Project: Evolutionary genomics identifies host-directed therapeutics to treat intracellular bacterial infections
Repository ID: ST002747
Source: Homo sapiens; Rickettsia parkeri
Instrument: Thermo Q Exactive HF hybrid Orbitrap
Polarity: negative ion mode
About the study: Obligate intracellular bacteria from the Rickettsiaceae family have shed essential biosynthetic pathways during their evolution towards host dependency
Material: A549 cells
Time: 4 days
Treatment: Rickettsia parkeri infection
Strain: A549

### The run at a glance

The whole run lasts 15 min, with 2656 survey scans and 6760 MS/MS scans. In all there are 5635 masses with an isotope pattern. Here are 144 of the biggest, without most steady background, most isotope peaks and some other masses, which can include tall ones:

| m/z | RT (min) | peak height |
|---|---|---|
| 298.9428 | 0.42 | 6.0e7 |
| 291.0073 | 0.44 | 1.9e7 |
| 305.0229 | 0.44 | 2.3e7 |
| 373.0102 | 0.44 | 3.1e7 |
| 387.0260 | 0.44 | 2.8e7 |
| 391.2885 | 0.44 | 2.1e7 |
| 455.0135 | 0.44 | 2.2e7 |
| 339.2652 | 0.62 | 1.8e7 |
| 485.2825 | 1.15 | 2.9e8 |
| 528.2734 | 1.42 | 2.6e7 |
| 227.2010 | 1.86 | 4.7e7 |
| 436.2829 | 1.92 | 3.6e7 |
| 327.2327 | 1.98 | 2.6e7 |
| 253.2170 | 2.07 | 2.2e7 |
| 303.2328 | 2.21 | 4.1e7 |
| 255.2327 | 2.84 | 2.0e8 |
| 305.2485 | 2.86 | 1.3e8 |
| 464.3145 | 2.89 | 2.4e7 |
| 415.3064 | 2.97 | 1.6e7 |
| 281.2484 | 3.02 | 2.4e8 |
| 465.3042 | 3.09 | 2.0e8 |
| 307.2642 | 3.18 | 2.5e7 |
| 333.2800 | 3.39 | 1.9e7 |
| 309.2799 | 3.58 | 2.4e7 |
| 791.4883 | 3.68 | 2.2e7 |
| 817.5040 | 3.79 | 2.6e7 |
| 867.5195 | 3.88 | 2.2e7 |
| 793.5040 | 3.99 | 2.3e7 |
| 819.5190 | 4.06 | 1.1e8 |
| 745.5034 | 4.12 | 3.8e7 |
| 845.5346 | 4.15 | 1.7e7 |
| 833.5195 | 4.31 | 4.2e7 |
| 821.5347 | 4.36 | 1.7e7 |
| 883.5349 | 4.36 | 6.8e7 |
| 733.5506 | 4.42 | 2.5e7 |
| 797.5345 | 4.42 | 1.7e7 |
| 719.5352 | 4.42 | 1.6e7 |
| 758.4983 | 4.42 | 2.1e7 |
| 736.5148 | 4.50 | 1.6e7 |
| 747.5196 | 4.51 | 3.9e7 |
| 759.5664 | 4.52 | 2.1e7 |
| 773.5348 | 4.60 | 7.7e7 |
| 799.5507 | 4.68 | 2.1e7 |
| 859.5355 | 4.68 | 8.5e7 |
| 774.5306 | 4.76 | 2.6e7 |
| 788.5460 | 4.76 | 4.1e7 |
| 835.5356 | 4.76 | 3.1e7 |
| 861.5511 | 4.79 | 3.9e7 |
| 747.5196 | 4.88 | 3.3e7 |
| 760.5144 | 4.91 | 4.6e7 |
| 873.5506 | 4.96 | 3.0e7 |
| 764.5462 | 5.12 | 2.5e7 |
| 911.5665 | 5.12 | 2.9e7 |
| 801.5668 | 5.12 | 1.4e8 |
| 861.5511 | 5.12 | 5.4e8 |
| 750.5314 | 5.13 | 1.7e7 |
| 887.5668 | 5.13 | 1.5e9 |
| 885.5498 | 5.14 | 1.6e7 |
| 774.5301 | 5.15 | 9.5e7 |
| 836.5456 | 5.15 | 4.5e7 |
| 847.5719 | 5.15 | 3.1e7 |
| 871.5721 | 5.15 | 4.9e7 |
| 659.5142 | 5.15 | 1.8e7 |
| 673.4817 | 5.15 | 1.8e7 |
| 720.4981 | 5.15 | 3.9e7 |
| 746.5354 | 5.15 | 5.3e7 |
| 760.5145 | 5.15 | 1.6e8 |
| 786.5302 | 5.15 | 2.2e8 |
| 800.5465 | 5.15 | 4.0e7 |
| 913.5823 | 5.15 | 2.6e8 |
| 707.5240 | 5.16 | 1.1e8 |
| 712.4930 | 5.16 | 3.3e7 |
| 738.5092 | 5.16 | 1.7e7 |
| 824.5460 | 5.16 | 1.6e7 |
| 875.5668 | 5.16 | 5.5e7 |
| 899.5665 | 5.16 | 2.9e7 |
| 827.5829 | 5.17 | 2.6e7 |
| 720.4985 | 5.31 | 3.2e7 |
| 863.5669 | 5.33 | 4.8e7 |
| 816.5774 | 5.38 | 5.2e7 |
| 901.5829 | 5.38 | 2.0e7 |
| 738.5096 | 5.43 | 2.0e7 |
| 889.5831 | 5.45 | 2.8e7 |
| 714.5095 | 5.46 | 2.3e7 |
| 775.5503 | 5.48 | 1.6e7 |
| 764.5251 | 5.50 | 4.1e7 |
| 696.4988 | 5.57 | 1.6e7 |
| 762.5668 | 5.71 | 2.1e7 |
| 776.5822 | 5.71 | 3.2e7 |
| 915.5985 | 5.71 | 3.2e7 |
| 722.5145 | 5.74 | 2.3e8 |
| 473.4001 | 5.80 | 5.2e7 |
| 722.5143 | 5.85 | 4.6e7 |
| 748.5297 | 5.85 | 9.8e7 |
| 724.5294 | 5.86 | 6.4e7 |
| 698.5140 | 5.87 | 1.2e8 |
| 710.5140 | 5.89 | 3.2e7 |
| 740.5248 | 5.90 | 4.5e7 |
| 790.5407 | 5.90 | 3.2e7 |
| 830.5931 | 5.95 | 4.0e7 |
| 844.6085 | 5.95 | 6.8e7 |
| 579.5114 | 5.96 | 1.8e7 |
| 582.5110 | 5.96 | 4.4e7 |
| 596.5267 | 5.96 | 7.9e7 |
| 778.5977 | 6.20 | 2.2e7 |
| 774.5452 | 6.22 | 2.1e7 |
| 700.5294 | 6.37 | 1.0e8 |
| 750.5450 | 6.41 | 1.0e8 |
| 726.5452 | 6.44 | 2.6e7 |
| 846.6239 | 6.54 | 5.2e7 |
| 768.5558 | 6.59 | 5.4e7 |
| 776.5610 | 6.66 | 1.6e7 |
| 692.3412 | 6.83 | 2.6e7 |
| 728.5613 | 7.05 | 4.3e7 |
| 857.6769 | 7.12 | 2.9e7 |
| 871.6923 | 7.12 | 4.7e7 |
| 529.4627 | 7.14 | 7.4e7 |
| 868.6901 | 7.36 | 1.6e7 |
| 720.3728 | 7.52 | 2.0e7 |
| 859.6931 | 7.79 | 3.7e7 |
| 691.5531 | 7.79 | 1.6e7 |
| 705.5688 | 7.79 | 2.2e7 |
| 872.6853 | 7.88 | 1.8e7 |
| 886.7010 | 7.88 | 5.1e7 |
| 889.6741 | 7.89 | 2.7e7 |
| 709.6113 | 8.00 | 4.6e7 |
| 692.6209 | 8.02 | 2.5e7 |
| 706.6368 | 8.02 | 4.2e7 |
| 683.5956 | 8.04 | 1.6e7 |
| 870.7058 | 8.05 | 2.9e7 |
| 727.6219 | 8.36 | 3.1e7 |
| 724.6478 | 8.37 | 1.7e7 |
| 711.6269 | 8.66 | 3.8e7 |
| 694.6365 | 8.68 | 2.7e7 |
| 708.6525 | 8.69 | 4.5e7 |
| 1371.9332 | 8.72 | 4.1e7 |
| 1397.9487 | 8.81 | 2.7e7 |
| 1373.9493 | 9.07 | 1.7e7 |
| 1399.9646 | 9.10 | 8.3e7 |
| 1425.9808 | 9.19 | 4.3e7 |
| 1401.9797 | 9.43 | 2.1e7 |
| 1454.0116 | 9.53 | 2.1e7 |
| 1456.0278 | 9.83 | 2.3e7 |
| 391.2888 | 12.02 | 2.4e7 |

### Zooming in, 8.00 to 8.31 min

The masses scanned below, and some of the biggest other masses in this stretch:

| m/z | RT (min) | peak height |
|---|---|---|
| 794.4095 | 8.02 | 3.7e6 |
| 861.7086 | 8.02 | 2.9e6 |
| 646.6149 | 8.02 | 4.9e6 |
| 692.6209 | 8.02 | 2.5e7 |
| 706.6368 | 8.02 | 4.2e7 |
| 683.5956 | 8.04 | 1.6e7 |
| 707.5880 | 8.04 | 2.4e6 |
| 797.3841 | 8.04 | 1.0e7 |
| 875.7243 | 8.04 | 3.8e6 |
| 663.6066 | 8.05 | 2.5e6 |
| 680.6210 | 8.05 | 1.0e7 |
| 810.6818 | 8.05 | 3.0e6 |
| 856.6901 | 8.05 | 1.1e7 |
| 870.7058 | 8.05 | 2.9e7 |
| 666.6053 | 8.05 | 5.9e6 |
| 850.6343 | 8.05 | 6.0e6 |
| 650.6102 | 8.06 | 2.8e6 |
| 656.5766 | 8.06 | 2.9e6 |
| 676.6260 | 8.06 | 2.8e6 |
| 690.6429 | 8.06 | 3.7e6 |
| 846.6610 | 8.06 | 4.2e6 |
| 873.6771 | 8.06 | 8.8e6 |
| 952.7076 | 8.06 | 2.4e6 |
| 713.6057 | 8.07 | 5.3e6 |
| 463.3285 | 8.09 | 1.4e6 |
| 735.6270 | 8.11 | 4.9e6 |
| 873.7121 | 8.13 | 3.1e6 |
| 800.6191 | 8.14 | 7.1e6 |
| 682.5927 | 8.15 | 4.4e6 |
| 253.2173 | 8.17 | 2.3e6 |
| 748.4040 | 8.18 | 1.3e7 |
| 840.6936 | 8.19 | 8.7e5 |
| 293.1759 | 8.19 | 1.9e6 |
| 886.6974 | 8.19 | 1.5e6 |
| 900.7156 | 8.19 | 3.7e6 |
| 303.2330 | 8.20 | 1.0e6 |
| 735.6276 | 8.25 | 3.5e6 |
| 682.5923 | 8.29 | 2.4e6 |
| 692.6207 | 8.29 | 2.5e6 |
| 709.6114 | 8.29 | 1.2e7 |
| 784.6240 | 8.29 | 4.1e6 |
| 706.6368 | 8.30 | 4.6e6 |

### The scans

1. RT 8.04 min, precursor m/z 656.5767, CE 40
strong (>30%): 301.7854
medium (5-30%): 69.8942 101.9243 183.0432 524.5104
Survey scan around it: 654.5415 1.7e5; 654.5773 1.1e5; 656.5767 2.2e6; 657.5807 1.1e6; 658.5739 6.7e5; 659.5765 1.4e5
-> Reads as inorganic or metal-containing ion. (p = 0.65)

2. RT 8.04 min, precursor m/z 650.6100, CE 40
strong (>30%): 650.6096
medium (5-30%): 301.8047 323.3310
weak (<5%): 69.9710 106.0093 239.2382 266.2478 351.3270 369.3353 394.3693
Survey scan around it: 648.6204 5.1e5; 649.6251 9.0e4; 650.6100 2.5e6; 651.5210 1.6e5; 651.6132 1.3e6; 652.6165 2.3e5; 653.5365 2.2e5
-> [M-H]- of Cer 41:1;O3, C41H81NO4. (p = 0.91).
Fragment ions: 650.6096: C41H80NO4- (precursor); 394.3693: C25H48NO2-; 351.3270: C23H43O2-; 323.3310: C22H43O-; 266.2478: C17H32NO-; 239.2382: C16H31O-

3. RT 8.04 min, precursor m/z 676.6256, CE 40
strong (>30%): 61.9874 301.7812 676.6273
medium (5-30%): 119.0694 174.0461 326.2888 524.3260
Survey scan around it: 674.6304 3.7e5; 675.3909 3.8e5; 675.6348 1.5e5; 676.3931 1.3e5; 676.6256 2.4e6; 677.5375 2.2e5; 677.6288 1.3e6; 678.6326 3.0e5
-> Ion formula probably C43H82NO4-. This ion alone may not settle the call.

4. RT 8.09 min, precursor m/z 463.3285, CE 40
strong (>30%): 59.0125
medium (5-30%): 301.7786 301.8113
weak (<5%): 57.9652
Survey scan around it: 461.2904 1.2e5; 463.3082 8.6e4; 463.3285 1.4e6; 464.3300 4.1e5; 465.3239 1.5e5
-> Ion formula probably C24H47O8-. A better scan would help confirm this.

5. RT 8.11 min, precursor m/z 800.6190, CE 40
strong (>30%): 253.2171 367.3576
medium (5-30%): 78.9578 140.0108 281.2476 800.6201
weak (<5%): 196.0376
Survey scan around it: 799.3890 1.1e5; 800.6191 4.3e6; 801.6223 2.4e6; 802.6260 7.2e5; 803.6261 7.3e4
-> Fragments are those of a phosphatidylethanolamine. Mass fits PE 16:1_24:0, C45H88NO8P, as [M-H]-.
Fragment ions: 800.6201: C45H87NO8P- (precursor); 367.3576: C24H47O2-; 281.2476: C18H33O2-; 253.2171: C16H29O2-; 196.0376: C5H11NO5P-; 140.0108: C2H7NO4P-

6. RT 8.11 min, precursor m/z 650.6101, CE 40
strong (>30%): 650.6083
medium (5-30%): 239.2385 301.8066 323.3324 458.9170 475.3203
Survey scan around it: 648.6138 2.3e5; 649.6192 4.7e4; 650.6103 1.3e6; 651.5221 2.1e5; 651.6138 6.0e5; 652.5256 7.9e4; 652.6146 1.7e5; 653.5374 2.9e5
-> Ion formula probably C41H80NO4-.

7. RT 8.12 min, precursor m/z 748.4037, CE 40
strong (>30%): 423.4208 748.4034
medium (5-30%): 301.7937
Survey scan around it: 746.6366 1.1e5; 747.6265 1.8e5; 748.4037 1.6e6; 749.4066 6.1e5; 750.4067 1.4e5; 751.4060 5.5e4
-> Ranked ion formulas (unconfirmed): C38H58N3O12-, score 0.12.

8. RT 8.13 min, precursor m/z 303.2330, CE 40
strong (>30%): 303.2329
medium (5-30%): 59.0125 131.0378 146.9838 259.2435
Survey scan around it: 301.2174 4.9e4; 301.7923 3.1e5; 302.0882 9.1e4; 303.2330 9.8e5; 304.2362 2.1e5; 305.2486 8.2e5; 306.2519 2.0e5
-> Ion C20H31O2-, likely [M-H]- of C20H32O2; structure open.

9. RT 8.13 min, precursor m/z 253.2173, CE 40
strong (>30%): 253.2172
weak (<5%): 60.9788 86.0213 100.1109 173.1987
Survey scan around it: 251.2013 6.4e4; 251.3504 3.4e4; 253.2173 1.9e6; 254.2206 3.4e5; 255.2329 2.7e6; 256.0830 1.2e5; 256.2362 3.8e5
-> Ion formula probably C16H29O2-. May be an in-source fragment.

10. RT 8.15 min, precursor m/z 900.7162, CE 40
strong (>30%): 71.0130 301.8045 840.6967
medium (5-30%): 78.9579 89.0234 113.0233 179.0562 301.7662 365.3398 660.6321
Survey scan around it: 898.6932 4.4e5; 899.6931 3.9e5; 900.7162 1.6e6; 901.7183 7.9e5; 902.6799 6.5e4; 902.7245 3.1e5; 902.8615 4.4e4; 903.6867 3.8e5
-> The ion is C51H98NO11-. A better scan would help confirm this.

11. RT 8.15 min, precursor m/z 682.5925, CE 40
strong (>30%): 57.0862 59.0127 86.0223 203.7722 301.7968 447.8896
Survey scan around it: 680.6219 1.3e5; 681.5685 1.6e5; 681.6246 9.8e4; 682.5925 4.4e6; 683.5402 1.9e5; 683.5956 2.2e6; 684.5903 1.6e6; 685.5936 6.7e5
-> The ion is C42H81ClNO3-. This ion alone may not settle the call. Some main peaks are unassigned, so the spectrum may be mixed.

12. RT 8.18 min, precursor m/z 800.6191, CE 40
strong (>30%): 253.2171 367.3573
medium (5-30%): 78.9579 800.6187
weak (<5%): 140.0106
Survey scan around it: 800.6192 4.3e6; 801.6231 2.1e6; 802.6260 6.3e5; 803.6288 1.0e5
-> Lipid: PE 16:1_24:0 (C45H88NO8P, [M-H]-). Double-bond positions are not determined.
Fragment ions: 800.6187: C45H87NO8P- (precursor); 367.3573: C24H47O2-; 253.2171: C16H29O2-; 140.0106: C2H7NO4P-

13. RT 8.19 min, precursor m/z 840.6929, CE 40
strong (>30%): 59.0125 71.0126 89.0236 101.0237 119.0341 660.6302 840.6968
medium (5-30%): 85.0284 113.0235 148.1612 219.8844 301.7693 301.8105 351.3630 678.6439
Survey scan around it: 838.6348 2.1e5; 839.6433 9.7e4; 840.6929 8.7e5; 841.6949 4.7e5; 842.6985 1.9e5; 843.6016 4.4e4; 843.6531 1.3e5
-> Appears at about the same time as scan 10, and together they fit one molecule, C49H95NO9, as [M+CH3COO]- there and [M-H]- here. That would make the ion C49H94NO9-.

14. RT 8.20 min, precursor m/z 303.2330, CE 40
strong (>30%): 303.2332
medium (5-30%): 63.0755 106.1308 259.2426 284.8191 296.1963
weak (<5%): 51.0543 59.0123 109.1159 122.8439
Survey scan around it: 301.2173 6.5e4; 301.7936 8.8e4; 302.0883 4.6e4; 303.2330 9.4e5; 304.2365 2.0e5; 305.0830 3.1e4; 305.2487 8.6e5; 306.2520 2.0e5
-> Ion formula probably C20H31O2-.

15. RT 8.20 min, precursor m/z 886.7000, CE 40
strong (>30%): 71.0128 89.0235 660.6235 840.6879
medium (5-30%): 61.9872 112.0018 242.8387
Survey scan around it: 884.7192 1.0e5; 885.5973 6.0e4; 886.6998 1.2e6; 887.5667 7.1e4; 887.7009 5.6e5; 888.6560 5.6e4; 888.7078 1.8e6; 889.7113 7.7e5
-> Comes out with scan 10, and the two masses fit one molecule, C49H95NO9, as [M+CH3COO]- there and [M+HCOO]- here. So this ion is probably C50H96NO11-.

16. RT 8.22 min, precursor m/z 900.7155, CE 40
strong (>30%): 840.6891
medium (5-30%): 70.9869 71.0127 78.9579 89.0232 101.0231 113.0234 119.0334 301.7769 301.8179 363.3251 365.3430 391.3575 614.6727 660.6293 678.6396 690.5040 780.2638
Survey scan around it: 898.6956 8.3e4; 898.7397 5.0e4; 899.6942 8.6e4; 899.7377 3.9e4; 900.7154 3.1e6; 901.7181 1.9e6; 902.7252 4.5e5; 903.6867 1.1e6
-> The ion is C51H98NO11-.

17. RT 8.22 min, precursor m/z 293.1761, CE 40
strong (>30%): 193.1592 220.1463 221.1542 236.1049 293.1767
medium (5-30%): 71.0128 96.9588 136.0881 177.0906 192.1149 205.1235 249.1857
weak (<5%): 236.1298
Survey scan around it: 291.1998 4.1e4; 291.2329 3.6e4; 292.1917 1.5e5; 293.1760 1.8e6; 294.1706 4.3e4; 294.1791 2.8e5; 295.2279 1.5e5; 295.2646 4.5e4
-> The ion is best explained as C17H25O4-.
Fragment ions: 293.1767: C17H25O4- (precursor); 249.1857: C16H25O2-; 236.1049: C13H16O4-•; 221.1542: C14H21O2-; 220.1463: C14H20O2-•; 205.1235: C13H17O2-; 193.1592: C13H21O-; 192.1149: C12H16O2-•; 71.0128: C3H3O2-

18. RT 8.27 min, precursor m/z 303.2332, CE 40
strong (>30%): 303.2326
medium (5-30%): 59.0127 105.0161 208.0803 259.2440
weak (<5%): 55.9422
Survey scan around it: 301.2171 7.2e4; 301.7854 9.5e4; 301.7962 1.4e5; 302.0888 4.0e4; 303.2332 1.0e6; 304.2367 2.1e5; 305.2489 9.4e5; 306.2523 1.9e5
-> Ion formula probably C20H31O2-. A better scan would help confirm this.

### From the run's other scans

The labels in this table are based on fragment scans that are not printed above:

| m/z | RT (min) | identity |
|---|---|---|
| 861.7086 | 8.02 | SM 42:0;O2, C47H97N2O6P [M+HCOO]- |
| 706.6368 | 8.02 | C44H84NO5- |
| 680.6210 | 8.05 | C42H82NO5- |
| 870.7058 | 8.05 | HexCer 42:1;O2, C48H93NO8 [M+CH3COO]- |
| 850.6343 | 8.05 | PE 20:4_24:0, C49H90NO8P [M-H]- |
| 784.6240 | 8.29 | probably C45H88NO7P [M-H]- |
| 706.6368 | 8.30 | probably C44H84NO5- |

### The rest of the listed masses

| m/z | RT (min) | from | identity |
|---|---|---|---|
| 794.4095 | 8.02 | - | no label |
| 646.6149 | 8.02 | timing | probably [M-H]- of the molecule that gives 706.6368 (C42H81NO3) |
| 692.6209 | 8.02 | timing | probably [M+HCOO]- of the molecule that gives 706.6368 (C42H81NO3) |
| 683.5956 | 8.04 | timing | probably [M+NO3]- of the molecule that gives 680.6210 (C40H79NO3) |
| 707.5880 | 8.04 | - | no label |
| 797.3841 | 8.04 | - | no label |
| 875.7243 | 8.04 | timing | probably [M+CH3COO]- of the molecule that gives 861.7086 (SM 42:0;O2) |
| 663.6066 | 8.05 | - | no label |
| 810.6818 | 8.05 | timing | probably [M-H]- of the molecule that gives 870.7058 (HexCer 42:1;O2) |
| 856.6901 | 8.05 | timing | probably [M+HCOO]- of the molecule that gives 870.7058 (HexCer 42:1;O2) |
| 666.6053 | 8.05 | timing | probably [M+HCOO]- of the molecule that gives 680.6210 (C40H79NO3) |
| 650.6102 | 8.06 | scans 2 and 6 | Cer 41:1;O3, C41H81NO4 [M-H]- |
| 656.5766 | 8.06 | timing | probably [M+Cl]- of the molecule that gives 680.6210 (C40H79NO3) |
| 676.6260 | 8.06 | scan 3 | tentatively C43H82NO4- |
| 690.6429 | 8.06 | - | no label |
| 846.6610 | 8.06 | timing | probably [M+Cl]- of the molecule that gives 870.7058 (HexCer 42:1;O2) |
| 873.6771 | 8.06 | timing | probably [M+NO3]- of the molecule that gives 870.7058 (HexCer 42:1;O2) |
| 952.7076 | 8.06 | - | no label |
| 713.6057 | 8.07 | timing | probably [M+NO3]- of the molecule that gives 650.6102 (Cer 41:1;O3) |
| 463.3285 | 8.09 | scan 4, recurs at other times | tentatively C24H47O8- (perhaps background, or a peak's tail) |
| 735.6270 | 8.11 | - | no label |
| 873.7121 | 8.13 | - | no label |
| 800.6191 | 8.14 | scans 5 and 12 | PE 16:1_24:0, C45H88NO8P [M-H]- |
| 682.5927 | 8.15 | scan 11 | probably C42H81ClNO3- (the spectrum may be mixed) |
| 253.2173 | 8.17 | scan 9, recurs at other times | tentatively C16H29O2- (perhaps background, or a peak's tail) |
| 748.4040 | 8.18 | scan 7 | no label |
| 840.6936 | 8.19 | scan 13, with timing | probably [M-H]- of the molecule that gives 900.7156 (C49H95NO9) |
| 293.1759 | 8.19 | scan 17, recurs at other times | C17H25O4- (perhaps background, or a peak's tail) |
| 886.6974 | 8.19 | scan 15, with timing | probably [M+HCOO]- of the molecule that gives 900.7156 (C49H95NO9) |
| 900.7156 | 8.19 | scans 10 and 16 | probably C51H98NO11-, which with 840.6936 and 886.6974 fits [M+CH3COO]- of C49H95NO9 |
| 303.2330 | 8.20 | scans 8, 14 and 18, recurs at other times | probably C20H32O2 [M-H]- (perhaps background, or a peak's tail) |
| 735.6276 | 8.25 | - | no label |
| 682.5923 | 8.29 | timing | probably [M+Cl]- of the molecule that gives 706.6368 (C42H81NO3) |
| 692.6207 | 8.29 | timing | probably [M+HCOO]- of the molecule that gives 706.6368 (C42H81NO3) |
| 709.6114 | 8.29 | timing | probably [M+NO3]- of the molecule that gives 706.6368 (C42H81NO3) |

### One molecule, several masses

- At 8.02 min, 2 masses probably come from one molecule, SM 42:0;O2 (C47H97N2O6P): 861.7086 [M+HCOO]- and 875.7243 [M+CH3COO]-.
- At 8.02 min, 3 masses probably come from one molecule, C42H81NO3: 706.6368 [M+CH3COO]-, 646.6149 [M-H]- and 692.6209 [M+HCOO]-.
- At 8.05 min, 5 masses probably come from one molecule, HexCer 42:1;O2 (C48H93NO8): 870.7058 [M+CH3COO]-, 810.6818 [M-H]-, 856.6901 [M+HCOO]-, 846.6610 [M+Cl]- and 873.6771 [M+NO3]-.
- At 8.05 min, 4 masses probably come from one molecule, C40H79NO3: 680.6210 [M+CH3COO]-, 666.6053 [M+HCOO]-, 656.5766 [M+Cl]- and 683.5956 [M+NO3]-.
- At 8.06 min, 2 masses probably come from one molecule, Cer 41:1;O3 (C41H81NO4): 650.6102 [M-H]- and 713.6057 [M+NO3]-.
- At 8.19 min, 3 masses probably come from one molecule, C49H95NO9: 900.7156 [M+CH3COO]-, 840.6936 [M-H]- and 886.6974 [M+HCOO]-.
- At 8.30 min, 4 masses probably come from one molecule, C42H81NO3: 706.6368 [M+CH3COO]-, 692.6207 [M+HCOO]-, 682.5923 [M+Cl]- and 709.6114 [M+NO3]-.